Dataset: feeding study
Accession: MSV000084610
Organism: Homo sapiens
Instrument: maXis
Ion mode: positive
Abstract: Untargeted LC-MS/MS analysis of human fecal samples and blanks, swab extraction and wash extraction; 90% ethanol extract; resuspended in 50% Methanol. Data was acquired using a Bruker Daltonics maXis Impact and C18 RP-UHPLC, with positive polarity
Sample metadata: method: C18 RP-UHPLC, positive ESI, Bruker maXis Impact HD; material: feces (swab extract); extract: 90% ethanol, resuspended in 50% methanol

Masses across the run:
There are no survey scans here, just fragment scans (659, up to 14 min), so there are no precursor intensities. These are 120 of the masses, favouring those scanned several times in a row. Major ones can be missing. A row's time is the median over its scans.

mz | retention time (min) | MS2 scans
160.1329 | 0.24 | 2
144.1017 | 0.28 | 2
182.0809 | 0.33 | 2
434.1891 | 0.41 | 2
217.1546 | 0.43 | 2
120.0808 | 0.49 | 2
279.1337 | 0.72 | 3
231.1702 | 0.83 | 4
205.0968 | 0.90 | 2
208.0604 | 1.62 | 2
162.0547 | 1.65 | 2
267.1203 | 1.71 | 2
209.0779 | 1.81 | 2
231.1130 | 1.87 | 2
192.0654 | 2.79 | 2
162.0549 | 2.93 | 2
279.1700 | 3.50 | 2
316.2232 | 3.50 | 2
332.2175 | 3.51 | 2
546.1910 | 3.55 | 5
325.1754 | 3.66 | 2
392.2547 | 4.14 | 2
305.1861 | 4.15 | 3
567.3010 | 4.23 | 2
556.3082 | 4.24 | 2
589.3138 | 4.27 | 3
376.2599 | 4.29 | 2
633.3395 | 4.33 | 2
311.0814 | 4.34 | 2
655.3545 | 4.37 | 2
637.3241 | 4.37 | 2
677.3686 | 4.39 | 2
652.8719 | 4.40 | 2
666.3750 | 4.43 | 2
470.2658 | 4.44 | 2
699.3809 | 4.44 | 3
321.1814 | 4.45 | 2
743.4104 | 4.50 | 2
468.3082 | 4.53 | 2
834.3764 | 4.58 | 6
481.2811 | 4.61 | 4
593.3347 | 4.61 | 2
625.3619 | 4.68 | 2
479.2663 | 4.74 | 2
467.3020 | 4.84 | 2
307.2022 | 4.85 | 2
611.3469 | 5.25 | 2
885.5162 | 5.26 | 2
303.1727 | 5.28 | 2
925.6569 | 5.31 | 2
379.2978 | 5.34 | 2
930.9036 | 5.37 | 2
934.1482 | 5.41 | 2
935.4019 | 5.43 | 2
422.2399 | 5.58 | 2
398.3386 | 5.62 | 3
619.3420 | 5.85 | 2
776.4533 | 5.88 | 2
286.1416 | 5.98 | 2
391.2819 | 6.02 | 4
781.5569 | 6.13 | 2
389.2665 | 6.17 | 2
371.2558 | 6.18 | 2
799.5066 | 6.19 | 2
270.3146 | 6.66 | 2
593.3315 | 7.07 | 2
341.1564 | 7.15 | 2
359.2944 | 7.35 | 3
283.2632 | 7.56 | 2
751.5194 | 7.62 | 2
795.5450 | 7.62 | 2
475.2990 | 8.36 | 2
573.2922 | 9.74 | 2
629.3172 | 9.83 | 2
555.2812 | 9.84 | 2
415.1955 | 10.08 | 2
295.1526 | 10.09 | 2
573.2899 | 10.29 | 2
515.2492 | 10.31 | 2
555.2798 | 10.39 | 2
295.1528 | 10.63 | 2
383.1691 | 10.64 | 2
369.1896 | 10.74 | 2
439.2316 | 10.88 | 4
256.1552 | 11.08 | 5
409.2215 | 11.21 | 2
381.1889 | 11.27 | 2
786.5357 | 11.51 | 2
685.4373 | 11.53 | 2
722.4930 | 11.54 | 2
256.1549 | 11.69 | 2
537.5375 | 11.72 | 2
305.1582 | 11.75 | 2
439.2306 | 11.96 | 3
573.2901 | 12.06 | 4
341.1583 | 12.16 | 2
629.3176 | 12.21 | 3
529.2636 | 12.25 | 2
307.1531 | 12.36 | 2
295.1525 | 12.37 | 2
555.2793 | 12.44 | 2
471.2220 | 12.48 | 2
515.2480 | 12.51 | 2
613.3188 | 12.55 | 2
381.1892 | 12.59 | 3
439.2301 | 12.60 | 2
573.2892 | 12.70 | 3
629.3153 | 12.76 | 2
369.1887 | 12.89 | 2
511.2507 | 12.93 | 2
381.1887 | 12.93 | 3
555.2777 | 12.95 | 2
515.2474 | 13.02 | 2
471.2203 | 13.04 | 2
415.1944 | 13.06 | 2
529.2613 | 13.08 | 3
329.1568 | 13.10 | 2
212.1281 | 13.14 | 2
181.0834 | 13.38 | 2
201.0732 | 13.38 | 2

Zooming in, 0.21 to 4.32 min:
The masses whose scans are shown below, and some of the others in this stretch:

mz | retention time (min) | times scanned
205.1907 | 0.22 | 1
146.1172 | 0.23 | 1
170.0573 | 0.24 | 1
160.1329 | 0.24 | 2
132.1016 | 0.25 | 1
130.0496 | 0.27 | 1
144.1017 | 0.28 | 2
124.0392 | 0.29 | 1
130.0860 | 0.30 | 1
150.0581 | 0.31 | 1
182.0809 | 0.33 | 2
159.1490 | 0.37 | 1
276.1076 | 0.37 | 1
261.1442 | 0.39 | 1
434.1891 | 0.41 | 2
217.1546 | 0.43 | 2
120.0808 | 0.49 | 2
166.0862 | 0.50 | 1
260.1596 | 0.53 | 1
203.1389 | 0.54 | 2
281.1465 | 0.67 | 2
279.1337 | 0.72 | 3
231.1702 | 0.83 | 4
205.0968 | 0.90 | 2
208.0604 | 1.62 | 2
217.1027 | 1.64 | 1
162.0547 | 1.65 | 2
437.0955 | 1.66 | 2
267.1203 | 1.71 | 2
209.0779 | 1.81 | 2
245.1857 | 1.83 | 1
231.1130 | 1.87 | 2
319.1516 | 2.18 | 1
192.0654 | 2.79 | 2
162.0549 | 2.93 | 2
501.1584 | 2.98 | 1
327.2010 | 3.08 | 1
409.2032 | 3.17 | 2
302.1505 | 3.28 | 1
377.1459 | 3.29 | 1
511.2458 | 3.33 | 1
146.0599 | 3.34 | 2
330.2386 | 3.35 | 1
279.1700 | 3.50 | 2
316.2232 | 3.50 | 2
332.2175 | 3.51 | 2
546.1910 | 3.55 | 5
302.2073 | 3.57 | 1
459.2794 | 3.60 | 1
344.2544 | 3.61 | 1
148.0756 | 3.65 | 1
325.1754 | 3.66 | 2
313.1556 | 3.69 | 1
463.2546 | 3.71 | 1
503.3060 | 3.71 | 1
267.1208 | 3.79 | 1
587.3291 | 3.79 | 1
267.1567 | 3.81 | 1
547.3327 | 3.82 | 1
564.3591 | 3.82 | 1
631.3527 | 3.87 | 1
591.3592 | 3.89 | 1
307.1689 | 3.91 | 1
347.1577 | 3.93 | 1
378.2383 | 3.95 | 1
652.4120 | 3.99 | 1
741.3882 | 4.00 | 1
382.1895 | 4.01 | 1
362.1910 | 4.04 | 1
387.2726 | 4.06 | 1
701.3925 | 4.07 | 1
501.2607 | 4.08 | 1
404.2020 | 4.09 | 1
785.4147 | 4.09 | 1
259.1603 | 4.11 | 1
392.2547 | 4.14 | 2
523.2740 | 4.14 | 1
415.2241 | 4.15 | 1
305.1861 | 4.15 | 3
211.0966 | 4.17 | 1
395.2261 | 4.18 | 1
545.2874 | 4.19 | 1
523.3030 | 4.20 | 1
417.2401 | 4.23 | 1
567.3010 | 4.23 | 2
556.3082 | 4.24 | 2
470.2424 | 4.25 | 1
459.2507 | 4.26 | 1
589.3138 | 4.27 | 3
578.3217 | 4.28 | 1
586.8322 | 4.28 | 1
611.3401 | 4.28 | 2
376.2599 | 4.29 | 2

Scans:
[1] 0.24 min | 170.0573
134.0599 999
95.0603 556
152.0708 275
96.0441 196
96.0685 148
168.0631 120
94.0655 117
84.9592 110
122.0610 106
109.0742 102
Ion formula probably C6H13KNO2+. This ion alone may not settle the call. Much of the strong signal is not assigned to this ion.

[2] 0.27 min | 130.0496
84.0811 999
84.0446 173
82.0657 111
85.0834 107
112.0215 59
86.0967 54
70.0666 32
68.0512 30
Composition C5H8NO3+; not identified further. Much of the strong signal is not assigned to this ion.

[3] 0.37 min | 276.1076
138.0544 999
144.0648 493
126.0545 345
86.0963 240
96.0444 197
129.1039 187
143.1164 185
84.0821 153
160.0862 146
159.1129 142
Ion formula probably C11H18NO7+.
Fragment ions:
  144.0648 C6H10NO3+
  138.0544 C7H8NO2+
  126.0545 C6H8NO2+
  96.0444 C5H6NO+
  86.0963 C5H12N+
  84.0821 C5H10N+

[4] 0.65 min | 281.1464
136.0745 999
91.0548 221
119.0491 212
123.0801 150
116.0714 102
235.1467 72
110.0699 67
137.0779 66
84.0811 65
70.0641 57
Tentatively Tyrosyl-Valine, CC(C)C(NC(=O)C(N)Cc1ccc(O)cc1)C(=O)O or a related isomer (C14H20N2O4, [M+H]+). Class: Carboxylic acids and derivatives.
Fragment ions:
  136.0745 C8H10NO+
  119.0491 C8H7O+
  116.0714 C5H10NO2+
  91.0548 C7H7+
  84.0811 C5H10N+
  70.0641 C4H8N+

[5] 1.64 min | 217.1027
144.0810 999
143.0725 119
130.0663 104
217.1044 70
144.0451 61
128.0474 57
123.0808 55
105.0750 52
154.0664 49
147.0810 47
No annotation.

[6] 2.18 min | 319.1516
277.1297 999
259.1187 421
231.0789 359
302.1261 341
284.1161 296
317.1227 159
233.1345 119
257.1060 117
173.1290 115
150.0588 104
Ion formula probably C14H19N6O3+.
Fragment ions:
  302.1261 C14H16N5O3+
  284.1161 C14H14N5O2+
  277.1297 C13H17N4O3+
  259.1187 C13H15N4O2+

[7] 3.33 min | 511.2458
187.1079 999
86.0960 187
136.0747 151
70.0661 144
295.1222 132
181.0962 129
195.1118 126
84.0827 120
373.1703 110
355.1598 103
Small ions: 86.0960 C5H12N+, 70.0661 C4H8N+. Often a marker: 86.0960 (leucine or isoleucine immonium); isomers are possible.

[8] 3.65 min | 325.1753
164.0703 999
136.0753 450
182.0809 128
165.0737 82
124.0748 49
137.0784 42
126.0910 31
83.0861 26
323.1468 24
Ion formula probably C16H25N2O5+. The call may need more than this one scan.
Fragment ions:
  182.0809 C9H12NO3+
  164.0703 C9H10NO2+
  136.0753 C8H10NO+
  124.0748 C7H10NO+

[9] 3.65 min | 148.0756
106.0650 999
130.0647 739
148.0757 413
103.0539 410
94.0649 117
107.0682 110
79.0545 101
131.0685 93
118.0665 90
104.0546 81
Likely O=C1CCc2ccccc2N1 (C9H9NO, [M+H]+). Class: Quinolines and derivatives.
Fragment ions:
  148.0757 C9H10NO+ precursor
  130.0647 C9H8N+
  118.0665 C8H8N+
  106.0650 C7H8N+
  103.0539 C8H7+
  94.0649 C6H8N+
  79.0545 C6H7+
Structure candidates for C9H9NO [M+H]+, most likely first:
  82% O=C1CCc2ccccc2N1
  18% none of these

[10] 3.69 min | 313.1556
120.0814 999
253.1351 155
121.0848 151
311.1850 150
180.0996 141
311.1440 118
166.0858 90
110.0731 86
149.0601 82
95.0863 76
Tentatively Phe-Phe, NC(Cc1ccccc1)C(=O)NC(Cc1ccccc1)C(=O)O or a related isomer (C18H20N2O3, [M+H]+). Class: Carboxylic acids and derivatives.
Fragment ions:
  253.1351 C16H17N2O+
  166.0858 C9H12NO2+
  149.0601 C9H9O2+
  120.0814 C8H10N+
  95.0863 C7H11+

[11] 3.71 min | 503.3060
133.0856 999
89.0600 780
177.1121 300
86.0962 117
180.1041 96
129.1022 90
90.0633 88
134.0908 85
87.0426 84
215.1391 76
Small ions: 89.0600 C4H9O2+, 87.0426 C4H7O2+, 86.0962 C5H12N+. Often a marker: 89.0600 (polyethylene glycol unit); isomers are possible.

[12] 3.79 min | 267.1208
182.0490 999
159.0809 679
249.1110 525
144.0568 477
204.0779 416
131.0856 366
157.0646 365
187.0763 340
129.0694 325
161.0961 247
Ion formula probably C14H19O5+. This scan alone may not settle the call.
Fragment ions:
  249.1110 C14H17O4+
  187.0763 C12H11O2+
  161.0961 C11H13O+
  159.0809 C11H11O+
  157.0646 C11H9O+
  131.0856 C10H11+
  129.0694 C10H9+

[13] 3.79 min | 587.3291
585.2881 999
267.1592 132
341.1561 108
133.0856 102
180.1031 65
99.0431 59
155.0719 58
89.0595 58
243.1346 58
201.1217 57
Composition C26H51O14+; not identified further. This scan alone may not settle the call. Much of the strong signal is not assigned to this ion.

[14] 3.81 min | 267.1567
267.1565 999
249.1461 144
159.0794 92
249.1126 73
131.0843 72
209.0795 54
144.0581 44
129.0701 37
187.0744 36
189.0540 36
Composition C15H23O4+; not identified further. This scan alone may not settle the call.

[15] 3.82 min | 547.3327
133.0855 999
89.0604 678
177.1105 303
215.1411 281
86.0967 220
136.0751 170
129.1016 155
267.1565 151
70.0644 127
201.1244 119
Small ions: 89.0604 C4H9O2+, 86.0967 C5H12N+, 70.0644 C4H8N+. Often a marker: 89.0604 (polyethylene glycol unit), 86.0967 (leucine or isoleucine immonium); isomers are possible.

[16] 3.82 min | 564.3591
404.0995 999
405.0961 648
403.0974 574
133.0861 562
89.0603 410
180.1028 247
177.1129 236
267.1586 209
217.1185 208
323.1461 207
Ion formula probably C24H54NO13+. Much of the strong signal is not assigned to this ion.

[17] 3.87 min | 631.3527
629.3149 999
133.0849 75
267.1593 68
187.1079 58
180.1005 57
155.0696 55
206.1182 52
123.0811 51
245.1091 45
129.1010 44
Ion formula probably C28H55O15+. This scan alone may not settle the call. Much of the strong signal is not assigned to this ion.

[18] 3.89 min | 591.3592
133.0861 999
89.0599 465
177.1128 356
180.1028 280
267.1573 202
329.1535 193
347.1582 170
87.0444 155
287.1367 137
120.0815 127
Small ions: 120.0815 C8H10N+, 89.0599 C4H9O2+, 87.0444 C4H7O2+. Often a marker: 89.0599 (polyethylene glycol unit); isomers are possible. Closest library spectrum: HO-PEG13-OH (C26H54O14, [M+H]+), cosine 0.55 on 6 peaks; too weak to name it.

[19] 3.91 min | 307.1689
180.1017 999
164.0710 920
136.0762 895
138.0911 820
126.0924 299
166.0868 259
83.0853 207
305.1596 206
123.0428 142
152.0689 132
Small ions: 126.0924 C7H12NO+, 83.0853 C6H11+. Tentative formulas, best first: C13H27N2O4S+ 0.18.

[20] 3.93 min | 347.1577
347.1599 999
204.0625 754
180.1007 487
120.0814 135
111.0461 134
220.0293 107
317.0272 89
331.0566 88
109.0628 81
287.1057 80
Small ions: 120.0814 C8H10N+. Often a marker: 120.0814 (phenylalanine immonium); isomers are possible.

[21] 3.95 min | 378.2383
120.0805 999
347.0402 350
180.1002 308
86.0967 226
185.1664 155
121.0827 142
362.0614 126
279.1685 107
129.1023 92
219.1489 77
C20H32N3O4+; most likely C20H31N3O4 as [M+H]+. No structure assigned.
Fragment ions:
  279.1685 C15H23N2O3+
  219.1489 C13H19N2O+
  185.1664 C10H21N2O+
  180.1002 C10H14NO2+
  129.1023 C6H13N2O+
  120.0805 C8H10N+
  86.0967 C5H12N+
Structure candidates for C20H31N3O4 [M+H]+, most likely first:
  10% Val-Phe-Ile, CCC(C)C(NC(=O)C(Cc1ccccc1)NC(=O)C(N)C(C)C)C(=O)O
  10% Phe-Val-Ile, CCC(C)C(NC(=O)C(NC(=O)C(N)Cc1ccccc1)C(C)C)C(=O)O
  3% Val-Phe-Leu, CC(C)CC(NC(=O)C(Cc1ccccc1)NC(=O)C(N)C(C)C)C(=O)O
  77% none of these

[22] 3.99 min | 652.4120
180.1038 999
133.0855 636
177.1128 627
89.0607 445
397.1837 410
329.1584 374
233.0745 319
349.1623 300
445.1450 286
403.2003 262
Ion formula probably C28H62NO15+. This scan alone may not settle the call.
Fragment ions:
  349.1623 C19H25O6+
  329.1584 C16H25O7+
  177.1128 C8H17O4+
  133.0855 C6H13O3+
  89.0607 C4H9O2+

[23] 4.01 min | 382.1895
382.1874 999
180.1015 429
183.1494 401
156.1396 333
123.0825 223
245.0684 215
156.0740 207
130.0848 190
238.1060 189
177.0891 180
Small ions: 156.1396 C9H18NO+.

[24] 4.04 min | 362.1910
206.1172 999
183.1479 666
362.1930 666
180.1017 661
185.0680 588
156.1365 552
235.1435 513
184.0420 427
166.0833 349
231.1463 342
Unknown.

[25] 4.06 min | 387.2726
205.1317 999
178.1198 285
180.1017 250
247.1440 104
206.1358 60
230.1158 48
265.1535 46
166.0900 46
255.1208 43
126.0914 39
Composition C20H36N4NaO2+; not identified further. This scan alone may not settle the call.
Fragment ions:
  230.1158 C12H17NNaO2+
  180.1017 C10H14NO2+
  178.1198 C9H17NNaO+

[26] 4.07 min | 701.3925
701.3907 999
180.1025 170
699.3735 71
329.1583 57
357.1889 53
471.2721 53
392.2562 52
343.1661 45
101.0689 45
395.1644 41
No annotation.

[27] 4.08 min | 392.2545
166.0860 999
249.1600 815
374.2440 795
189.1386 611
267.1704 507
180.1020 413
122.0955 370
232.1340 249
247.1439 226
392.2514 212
C21H34N3O4+; most likely C21H33N3O4 as [M+H]+. No structure assigned.
Fragment ions:
  392.2514 C21H34N3O4+ precursor
  374.2440 C21H32N3O3+
  267.1704 C14H23N2O3+
  249.1600 C14H21N2O2+
  247.1439 C14H19N2O2+
  232.1340 C14H18NO2+
  189.1386 C12H17N2+
  180.1020 C10H14NO2+
  166.0860 C9H12NO2+
  122.0955 C8H12N+

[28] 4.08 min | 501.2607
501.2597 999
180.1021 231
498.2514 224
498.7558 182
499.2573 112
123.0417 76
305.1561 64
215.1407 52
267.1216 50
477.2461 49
Unknown.

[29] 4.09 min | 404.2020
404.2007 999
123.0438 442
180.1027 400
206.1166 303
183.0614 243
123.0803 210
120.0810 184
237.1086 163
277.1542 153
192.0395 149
Ion formula probably C20H31NNaO6+. This ion alone may not settle the call.
Fragment ions:
  404.2007 C20H31NNaO6+ precursor
  183.0614 C7H12NaO4+
  180.1027 C10H14NO2+
  120.0810 C8H10N+

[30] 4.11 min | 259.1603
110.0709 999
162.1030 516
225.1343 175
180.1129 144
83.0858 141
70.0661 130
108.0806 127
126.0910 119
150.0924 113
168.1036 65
Small ions: 108.0806 C7H10N+, 70.0661 C4H8N+.

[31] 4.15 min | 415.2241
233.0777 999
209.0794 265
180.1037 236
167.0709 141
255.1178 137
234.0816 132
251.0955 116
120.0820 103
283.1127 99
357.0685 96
No annotation.

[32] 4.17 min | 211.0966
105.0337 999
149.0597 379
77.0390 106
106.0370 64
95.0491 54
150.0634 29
Likely 2-(2-Hydroxyethoxy)ethyl benzoate, O=C(OCCOCCO)c1ccccc1 (C11H14O4, [M+H]+). Class: Benzene and substituted derivatives.
Fragment ions:
  149.0597 C9H9O2+ (piece *CCOC(=O)c1ccccc1)
  105.0337 C7H5O+ benzoyl
  95.0491 C6H7O+
  77.0390 C6H5+ phenyl
Structure candidates for C11H14O4 [M+H]+, most likely first:
  75% 2-(2-Hydroxyethoxy)ethyl benzoate, O=C(OCCOCCO)c1ccccc1
  25% none of these

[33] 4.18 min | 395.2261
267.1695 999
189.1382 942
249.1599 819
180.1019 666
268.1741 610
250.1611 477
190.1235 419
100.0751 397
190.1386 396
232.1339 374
Unknown.

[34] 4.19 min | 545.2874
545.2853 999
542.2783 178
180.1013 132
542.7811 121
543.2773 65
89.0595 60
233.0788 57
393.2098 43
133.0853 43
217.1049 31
Small ions: 89.0595 C4H9O2+. Often a marker: 89.0595 (polyethylene glycol unit); isomers are possible.

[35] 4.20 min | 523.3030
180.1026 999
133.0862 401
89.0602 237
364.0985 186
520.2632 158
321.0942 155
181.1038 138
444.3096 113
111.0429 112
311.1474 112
Small ions: 89.0602 C4H9O2+. Often a marker: 89.0602 (polyethylene glycol unit); isomers are possible.

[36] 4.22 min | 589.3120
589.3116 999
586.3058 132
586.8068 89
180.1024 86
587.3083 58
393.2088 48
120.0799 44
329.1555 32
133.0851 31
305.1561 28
No confident match or formula.

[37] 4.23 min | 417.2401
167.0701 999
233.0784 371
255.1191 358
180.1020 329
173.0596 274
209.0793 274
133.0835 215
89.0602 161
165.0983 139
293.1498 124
Small ions: 89.0602 C4H9O2+. Often a marker: 89.0602 (polyethylene glycol unit); isomers are possible.

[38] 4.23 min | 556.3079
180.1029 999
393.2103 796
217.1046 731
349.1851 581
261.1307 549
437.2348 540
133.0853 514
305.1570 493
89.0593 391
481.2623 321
Small ions: 89.0593 C4H9O2+. Often a marker: 89.0593 (polyethylene glycol unit); isomers are possible.

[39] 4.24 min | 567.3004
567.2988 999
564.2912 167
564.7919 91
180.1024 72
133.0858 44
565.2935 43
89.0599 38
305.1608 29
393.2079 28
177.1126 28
Small ions: 89.0599 C4H9O2+. Often a marker: 89.0599 (polyethylene glycol unit); isomers are possible.

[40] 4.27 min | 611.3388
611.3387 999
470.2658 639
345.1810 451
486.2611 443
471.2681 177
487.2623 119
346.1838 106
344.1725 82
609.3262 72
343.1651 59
Not annotated.

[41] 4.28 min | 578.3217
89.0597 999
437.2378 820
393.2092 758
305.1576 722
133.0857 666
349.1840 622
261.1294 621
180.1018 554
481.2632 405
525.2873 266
Small ions: 89.0597 C4H9O2+. Often a marker: 89.0597 (polyethylene glycol unit); isomers are possible.

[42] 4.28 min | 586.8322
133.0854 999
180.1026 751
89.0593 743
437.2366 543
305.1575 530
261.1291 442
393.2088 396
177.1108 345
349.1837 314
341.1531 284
Small ions: 89.0593 C4H9O2+. Often a marker: 89.0593 (polyethylene glycol unit); isomers are possible.

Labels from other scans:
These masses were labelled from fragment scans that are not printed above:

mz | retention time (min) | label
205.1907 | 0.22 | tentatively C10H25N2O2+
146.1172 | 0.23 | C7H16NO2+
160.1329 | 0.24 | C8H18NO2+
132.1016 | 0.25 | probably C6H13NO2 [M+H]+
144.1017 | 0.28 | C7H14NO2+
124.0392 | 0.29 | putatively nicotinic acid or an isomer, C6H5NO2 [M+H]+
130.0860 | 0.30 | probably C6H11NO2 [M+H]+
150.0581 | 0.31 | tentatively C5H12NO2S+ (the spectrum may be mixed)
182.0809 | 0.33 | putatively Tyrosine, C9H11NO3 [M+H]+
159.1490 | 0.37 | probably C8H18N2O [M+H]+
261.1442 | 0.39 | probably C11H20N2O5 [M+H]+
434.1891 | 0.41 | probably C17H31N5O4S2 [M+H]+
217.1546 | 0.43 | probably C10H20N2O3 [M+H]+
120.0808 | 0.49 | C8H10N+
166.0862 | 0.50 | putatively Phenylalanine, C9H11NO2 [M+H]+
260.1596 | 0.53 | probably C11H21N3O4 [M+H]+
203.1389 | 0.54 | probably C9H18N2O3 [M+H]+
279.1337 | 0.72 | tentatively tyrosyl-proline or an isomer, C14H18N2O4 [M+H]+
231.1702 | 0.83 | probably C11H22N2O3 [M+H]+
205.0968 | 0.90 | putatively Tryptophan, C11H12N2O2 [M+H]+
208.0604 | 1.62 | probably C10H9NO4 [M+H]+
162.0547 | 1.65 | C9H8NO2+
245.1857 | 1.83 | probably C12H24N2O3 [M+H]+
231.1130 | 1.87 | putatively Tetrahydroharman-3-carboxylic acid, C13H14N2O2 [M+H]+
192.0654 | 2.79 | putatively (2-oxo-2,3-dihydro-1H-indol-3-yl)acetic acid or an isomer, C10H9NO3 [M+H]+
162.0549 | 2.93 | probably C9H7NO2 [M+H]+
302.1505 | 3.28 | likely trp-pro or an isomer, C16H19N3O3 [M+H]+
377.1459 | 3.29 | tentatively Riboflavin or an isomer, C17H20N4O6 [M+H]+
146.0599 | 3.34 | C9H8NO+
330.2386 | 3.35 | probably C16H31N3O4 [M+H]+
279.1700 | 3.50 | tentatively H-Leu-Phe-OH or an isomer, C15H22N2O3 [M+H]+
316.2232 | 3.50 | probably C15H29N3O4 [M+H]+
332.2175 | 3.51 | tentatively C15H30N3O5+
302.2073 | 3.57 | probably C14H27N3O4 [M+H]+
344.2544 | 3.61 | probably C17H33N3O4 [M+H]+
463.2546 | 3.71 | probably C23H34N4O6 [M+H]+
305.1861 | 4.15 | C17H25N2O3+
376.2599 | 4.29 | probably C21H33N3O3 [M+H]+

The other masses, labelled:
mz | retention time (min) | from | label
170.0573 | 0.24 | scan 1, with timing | probably [M+K]+ of the molecule that gives 132.1016 (C6H13NO2)
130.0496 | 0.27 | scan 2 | probably C5H8NO3+ (the spectrum may be mixed)
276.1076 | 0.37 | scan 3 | tentatively C11H18NO7+
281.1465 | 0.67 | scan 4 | tentatively Tyrosyl-Valine or an isomer, C14H20N2O4 [M+H]+
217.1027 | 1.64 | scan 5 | unknown
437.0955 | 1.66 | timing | probably [2M+Na]+ of the molecule that gives 208.0604 (C10H9NO4)
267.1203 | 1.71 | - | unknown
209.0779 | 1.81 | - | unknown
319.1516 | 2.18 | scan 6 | tentatively C14H19N6O3+
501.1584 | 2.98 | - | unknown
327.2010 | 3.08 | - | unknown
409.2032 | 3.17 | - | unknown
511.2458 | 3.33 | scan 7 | unknown
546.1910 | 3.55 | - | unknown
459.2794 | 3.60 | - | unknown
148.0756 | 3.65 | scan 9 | likely O=C1CCc2ccccc2N1, C9H9NO [M+H]+
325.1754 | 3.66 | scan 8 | tentatively C16H25N2O5+
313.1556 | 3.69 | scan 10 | tentatively Phe-Phe or an isomer, C18H20N2O3 [M+H]+
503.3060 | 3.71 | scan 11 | unknown
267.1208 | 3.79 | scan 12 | tentatively C14H19O5+
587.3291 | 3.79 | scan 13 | probably C26H51O14+ (the spectrum may be mixed)
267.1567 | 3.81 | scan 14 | probably C15H23O4+
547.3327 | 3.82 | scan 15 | unknown
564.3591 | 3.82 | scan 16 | tentatively C24H54NO13+ (the spectrum may be mixed)
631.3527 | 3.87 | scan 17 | tentatively C28H55O15+ (the spectrum may be mixed)
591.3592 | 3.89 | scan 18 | unknown
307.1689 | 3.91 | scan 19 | unknown
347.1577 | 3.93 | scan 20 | unknown
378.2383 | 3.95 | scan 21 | probably C20H31N3O4 [M+H]+
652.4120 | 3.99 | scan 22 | tentatively C28H62NO15+
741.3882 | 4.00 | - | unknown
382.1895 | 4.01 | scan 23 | unknown
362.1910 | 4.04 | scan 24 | unknown
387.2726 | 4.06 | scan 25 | probably C20H36N4NaO2+
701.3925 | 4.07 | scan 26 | unknown
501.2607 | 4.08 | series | likely a PEG-type polymer or detergent, in a series with steps of C2H4O
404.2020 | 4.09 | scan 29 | tentatively C20H31NNaO6+
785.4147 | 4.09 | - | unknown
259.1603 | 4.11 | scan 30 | unknown
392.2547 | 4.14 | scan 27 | probably C21H33N3O4 [M+H]+
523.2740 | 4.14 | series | likely a PEG-type polymer or detergent, in a series with steps of C2H4O
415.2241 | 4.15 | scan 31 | unknown
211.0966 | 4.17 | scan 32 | likely 2-(2-Hydroxyethoxy)ethyl benzoate, C11H14O4 [M+H]+, usually a lab contaminant
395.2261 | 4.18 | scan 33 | unknown
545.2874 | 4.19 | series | likely a PEG-type polymer or detergent, in a series with steps of C2H4O
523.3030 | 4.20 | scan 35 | unknown
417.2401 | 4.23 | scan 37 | unknown
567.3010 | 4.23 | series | likely a PEG-type polymer or detergent, in a series with steps of C2H4O
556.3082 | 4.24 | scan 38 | unknown
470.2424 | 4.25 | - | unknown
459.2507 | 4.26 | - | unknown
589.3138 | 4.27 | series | likely a PEG-type polymer or detergent, in a series with steps of C2H4O
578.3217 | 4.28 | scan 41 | unknown
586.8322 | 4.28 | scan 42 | unknown
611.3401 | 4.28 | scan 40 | unknown

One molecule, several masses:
- At 0.25 min, 2 masses probably come from one molecule, C6H13NO2: 132.1016 [M+H]+ and 170.0573 [M+K]+.
- At 1.62 min, 2 masses probably come from one molecule, C10H9NO4: 208.0604 [M+H]+ and 437.0955 [2M+Na]+.